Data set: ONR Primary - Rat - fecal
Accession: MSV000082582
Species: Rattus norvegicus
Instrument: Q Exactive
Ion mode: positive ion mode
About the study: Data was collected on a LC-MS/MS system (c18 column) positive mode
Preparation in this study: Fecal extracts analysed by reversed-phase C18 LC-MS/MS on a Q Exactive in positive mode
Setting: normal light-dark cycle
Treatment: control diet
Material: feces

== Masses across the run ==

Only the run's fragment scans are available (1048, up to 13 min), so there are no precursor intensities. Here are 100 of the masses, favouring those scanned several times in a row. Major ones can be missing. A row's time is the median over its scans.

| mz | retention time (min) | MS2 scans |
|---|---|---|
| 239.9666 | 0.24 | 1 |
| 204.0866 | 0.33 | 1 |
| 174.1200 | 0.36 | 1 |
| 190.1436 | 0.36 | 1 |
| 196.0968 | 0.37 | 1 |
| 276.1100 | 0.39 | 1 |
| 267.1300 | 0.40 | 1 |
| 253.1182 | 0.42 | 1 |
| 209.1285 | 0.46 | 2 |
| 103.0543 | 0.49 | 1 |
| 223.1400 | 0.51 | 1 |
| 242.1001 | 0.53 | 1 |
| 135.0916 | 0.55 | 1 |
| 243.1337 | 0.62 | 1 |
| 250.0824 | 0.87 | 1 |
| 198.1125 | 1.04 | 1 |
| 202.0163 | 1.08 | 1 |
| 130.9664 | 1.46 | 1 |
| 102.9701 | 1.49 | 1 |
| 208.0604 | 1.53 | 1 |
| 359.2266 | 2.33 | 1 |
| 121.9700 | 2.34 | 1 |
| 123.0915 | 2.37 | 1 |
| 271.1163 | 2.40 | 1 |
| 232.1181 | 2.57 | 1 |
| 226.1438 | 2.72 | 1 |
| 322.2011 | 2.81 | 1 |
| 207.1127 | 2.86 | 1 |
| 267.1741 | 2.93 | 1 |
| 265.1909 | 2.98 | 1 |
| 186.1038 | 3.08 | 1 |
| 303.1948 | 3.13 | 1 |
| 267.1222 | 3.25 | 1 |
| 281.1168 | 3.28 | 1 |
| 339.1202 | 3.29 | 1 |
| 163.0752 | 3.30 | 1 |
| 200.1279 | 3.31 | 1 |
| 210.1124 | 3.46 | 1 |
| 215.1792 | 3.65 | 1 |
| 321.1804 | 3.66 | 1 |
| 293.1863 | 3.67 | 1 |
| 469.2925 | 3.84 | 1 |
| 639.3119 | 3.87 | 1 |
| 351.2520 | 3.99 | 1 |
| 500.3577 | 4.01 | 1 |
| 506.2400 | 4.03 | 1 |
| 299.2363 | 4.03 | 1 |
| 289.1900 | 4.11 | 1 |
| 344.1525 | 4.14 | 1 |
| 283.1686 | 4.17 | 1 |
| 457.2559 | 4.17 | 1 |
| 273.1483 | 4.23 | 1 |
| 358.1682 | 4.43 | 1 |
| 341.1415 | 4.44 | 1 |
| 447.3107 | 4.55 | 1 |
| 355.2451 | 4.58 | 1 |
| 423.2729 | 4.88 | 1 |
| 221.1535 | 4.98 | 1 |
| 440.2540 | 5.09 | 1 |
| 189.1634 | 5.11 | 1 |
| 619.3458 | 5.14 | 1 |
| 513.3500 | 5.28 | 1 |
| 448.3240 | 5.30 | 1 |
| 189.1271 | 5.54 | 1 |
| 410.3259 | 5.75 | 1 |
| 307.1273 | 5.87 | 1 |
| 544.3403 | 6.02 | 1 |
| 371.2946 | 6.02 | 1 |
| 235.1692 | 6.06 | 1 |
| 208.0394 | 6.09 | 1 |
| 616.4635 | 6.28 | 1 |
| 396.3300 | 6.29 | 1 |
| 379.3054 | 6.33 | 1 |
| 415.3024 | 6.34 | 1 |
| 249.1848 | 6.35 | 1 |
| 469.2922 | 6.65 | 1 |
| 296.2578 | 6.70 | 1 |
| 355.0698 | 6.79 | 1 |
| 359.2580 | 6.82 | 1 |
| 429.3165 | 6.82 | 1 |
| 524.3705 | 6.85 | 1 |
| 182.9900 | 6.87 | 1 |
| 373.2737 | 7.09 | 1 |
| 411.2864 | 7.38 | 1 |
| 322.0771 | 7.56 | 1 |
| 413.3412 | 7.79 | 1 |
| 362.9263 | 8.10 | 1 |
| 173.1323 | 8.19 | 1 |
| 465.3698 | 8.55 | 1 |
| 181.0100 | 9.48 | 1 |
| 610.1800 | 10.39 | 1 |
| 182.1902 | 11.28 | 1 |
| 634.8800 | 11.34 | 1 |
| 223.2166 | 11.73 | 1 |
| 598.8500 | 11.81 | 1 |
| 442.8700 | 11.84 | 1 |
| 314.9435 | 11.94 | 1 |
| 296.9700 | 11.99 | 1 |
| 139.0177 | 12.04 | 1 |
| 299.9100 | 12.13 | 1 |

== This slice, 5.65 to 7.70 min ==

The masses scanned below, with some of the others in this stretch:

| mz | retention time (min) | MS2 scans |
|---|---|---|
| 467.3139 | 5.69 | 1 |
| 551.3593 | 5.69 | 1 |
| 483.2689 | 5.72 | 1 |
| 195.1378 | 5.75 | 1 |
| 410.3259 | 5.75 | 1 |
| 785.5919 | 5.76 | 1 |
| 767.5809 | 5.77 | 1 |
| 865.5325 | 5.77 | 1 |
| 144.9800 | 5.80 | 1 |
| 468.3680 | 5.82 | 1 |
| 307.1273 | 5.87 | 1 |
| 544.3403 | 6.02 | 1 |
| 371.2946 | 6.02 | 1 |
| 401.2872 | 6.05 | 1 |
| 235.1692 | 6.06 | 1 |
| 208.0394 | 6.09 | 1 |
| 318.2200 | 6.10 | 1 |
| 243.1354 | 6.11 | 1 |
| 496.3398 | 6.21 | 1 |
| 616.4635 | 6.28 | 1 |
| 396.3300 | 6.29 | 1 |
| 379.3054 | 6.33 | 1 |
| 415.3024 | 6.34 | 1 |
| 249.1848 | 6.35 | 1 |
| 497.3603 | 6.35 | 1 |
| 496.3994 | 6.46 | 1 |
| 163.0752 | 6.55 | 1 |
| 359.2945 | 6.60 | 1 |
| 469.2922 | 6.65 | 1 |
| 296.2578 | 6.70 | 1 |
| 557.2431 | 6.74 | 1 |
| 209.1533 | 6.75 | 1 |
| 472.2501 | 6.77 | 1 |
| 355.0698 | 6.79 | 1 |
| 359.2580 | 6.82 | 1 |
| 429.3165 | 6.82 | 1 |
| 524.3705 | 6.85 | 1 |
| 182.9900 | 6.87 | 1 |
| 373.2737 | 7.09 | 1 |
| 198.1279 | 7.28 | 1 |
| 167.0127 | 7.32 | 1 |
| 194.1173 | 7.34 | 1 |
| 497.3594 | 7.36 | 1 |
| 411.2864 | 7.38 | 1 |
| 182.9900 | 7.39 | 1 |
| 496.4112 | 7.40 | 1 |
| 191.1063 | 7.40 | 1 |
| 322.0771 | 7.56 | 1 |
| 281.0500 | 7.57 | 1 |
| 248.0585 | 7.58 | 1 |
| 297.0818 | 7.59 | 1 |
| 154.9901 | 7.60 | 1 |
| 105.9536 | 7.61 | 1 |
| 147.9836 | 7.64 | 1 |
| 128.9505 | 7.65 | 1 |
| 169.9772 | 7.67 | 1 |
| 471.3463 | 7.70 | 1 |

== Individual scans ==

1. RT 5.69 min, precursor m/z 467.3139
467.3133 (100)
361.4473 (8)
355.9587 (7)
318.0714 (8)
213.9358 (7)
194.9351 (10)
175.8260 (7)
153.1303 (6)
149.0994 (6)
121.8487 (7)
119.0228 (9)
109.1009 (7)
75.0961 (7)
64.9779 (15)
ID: Tentative composition C28H44NaO4+. This ion alone may not settle the call.

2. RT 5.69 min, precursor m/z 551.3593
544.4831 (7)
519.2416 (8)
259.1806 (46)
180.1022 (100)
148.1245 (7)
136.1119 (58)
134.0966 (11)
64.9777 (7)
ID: Low-mass fragments fit 136.1119 C9H14N+, 134.0966 C9H12N+. Formula candidates: C32H47N4O4+, score 0.11.

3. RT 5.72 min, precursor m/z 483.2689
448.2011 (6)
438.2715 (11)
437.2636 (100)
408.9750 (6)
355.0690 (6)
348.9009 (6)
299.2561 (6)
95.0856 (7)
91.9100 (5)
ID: Mass differences fit CH2O2 to 437.2636. Low-mass fragments fit 95.0856 C7H11+. Formula candidates: C24H39N2O8+, score 0.40.

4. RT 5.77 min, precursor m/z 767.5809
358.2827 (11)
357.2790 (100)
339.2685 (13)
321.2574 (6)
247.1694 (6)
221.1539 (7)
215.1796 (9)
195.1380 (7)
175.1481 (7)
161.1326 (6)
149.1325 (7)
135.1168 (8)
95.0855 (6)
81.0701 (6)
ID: [M+H]+ of C48H78O7; a weak lead is CC(CCC(=O)OC1CCC2(C)C(CCC3C2CC(O)C2(C)C(C(C)CCC(=O)O)CCC32)C1)C1CCC2C3CCC4CC(O)CCC4(C)C3CC(O)C12C or something close to it. Confidence 0.51. Class: Steroids and steroid derivatives.
Peak assignments: 81.0701 = C6H9+ | 95.0855 = C7H11+ | 135.1168 = C10H15+ | 149.1325 = C11H17+ | 161.1326 = C12H17+ | 175.1481 = C13H19+ | 195.1380 = C12H19O2+ | 215.1796 = C16H23+ | 221.1539 = C14H21O2+ | 247.1694 = C16H23O2+ | 321.2574 = C24H33+ | 339.2685 = C24H35O+ | 357.2790 = C24H37O2+

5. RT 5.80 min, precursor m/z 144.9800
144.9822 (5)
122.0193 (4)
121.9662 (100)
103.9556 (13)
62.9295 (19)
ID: Likely inorganic or metal-containing ion. Confidence 0.80.

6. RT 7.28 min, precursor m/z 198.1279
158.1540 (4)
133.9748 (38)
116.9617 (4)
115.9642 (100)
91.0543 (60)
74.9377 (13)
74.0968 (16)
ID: Composition C14H16N+; not identified further. Much of the strong signal is not assigned to this ion.

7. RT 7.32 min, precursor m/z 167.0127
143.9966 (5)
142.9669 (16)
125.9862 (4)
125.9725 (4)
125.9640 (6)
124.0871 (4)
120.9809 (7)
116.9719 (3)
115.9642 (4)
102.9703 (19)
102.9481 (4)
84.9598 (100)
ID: Likely inorganic or metal-containing ion. Confidence 0.80.

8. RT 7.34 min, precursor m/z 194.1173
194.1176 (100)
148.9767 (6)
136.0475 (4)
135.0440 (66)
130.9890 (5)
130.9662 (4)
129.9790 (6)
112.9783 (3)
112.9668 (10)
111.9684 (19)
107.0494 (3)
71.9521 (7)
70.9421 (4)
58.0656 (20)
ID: Ion C11H16NO2+, likely [M]+ of C11H16NO2; structure open. Confidence 0.75.
Possible structures for C11H16NO2 [M]+ (probability): (4-carboxyphenyl)methyl-trimethylazanium, C[N+](C)(C)Cc1ccc(C(=O)O)cc1 0.53 | none of these 0.47
Peak assignments: 58.0656 = C3H8N+ | 107.0494 = C7H7O+ loss of C4H9NO | 135.0440 = C8H7O2+ loss of C3H9N | 194.1176 = C11H16NO2+ (precursor)

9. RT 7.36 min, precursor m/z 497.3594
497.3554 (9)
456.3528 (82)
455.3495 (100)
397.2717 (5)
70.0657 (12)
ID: Mass differences fit C2H2O to 455.3495. Low-mass fragments fit 70.0657 C4H8N+.

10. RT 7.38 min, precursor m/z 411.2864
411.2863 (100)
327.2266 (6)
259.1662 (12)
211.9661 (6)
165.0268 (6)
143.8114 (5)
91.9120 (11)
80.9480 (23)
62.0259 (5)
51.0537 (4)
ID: Tentative composition C25H40NaO3+. This scan alone may not settle the call.

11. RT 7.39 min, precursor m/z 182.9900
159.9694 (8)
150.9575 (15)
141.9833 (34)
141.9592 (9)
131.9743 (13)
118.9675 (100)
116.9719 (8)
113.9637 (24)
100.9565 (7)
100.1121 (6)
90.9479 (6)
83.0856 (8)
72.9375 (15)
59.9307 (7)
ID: Likely inorganic or metal-containing ion. Confidence 0.80.

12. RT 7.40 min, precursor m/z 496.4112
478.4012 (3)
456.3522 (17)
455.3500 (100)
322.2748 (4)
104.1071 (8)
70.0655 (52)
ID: Tentative composition C28H54N3O4+. This scan alone may not settle the call. Much of the strong signal is not assigned to this ion.

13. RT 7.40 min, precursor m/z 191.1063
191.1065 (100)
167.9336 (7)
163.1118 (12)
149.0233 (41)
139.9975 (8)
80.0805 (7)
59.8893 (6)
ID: Tentative composition C12H15O2+.

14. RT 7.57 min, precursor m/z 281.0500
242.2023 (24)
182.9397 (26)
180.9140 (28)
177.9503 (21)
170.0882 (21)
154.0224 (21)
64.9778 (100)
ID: Likely inorganic or metal-containing ion. Confidence 0.65.

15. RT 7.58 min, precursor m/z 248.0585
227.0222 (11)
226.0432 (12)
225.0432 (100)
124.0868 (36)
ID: Likely siloxane background ion. Confidence 0.95.

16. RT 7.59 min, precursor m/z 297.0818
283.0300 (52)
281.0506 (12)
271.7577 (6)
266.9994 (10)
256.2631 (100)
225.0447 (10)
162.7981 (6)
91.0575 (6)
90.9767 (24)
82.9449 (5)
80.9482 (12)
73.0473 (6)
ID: Likely metal adduct ion. This scan alone may not settle the call. Confidence 0.75.

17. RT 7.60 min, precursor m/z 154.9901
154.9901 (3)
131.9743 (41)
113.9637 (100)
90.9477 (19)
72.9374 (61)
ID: Likely inorganic or metal-containing ion. Confidence 0.80.

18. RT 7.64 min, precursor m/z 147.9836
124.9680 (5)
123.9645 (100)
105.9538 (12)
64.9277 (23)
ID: Likely inorganic or metal-containing ion. Confidence 0.80.

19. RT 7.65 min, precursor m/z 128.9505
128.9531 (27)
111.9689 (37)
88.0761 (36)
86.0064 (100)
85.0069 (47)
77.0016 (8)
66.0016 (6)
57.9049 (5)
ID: Tentative composition C2H3Cl2O2+. Much of the strong signal is not assigned to this ion.

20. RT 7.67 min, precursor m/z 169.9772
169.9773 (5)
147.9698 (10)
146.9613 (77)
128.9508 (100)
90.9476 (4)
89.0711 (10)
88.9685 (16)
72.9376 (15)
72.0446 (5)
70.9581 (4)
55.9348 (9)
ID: Likely inorganic or metal-containing ion. Confidence 0.80.

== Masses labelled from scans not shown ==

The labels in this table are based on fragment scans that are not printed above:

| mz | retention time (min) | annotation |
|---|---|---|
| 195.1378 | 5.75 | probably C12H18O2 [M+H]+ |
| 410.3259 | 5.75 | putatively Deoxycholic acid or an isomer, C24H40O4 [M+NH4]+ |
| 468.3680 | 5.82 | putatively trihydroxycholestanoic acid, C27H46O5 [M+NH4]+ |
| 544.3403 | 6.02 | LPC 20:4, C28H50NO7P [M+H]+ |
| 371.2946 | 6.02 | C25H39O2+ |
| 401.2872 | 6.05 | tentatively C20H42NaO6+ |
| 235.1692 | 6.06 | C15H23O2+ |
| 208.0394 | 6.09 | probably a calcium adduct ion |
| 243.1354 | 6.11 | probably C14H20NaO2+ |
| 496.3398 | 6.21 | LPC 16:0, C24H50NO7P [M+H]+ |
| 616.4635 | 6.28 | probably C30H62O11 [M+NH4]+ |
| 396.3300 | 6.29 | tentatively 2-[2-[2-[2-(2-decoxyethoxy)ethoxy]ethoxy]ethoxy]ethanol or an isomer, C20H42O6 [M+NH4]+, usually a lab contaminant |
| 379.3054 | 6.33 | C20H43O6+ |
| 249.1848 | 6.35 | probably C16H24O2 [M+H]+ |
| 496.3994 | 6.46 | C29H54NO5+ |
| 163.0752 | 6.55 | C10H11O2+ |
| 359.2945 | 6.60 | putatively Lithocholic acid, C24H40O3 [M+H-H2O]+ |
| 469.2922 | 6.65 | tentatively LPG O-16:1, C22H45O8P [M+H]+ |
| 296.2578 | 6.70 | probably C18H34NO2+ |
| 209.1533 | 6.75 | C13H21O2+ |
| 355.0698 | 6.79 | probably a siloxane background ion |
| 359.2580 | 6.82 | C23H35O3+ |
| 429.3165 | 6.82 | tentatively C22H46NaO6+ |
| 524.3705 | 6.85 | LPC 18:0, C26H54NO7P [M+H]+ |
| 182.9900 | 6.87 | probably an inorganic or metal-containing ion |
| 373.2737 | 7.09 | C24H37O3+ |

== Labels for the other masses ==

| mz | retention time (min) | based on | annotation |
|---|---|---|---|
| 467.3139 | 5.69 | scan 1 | tentatively C28H44NaO4+ |
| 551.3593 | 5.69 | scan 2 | unassigned |
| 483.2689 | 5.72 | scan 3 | unassigned |
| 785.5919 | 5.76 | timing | probably [2M+H]+ of the molecule that gives 410.3259 (putatively Deoxycholic acid or an isomer) |
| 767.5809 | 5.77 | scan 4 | tentatively CC(CCC(=O)OC1CCC2(C)C(CCC3C2CC(O)C2(C)C(C(C)CCC(=O)O)CCC32)C1)C1CCC2C3CCC4CC(O)CCC4(C)C3CC(O)C12C or an isomer, C48H78O7 [M+H]+ |
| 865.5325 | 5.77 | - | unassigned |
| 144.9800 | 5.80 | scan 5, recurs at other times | probably an inorganic or metal-containing ion (perhaps background, or a peak's tail) |
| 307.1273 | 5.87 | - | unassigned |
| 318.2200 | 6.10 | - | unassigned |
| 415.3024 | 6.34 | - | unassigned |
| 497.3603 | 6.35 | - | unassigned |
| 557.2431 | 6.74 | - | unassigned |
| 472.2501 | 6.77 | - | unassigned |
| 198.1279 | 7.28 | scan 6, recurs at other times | probably C14H16N+ (the spectrum may be mixed) (perhaps background, or a peak's tail) |
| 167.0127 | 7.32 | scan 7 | probably an inorganic or metal-containing ion |
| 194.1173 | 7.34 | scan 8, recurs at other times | probably C11H16NO2 [M]+ (perhaps background, or a peak's tail) |
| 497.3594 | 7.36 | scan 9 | unassigned |
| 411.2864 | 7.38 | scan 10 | tentatively C25H40NaO3+ |
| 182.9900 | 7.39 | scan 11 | probably an inorganic or metal-containing ion |
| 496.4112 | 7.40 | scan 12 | tentatively C28H54N3O4+ (the spectrum may be mixed) |
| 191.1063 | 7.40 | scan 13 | tentatively C12H15O2+ |
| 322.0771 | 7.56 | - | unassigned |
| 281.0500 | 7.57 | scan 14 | probably an inorganic or metal-containing ion |
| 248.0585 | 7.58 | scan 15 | probably a siloxane background ion |
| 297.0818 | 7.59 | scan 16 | probably a metal adduct ion |
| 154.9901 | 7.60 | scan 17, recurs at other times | probably an inorganic or metal-containing ion (perhaps background, or a peak's tail) |
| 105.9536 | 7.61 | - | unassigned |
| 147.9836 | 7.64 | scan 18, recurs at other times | probably an inorganic or metal-containing ion (perhaps background, or a peak's tail) |
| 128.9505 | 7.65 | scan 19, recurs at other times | tentatively C2H3Cl2O2+ (the spectrum may be mixed) (perhaps background, or a peak's tail) |
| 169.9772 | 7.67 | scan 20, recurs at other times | probably an inorganic or metal-containing ion (perhaps background, or a peak's tail) |
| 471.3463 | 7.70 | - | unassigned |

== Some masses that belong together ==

- At 5.75 min, 2 masses probably come from one molecule, putatively Deoxycholic acid or an isomer (C24H40O4): 410.3259 [M+NH4]+ and 785.5919 [2M+H]+.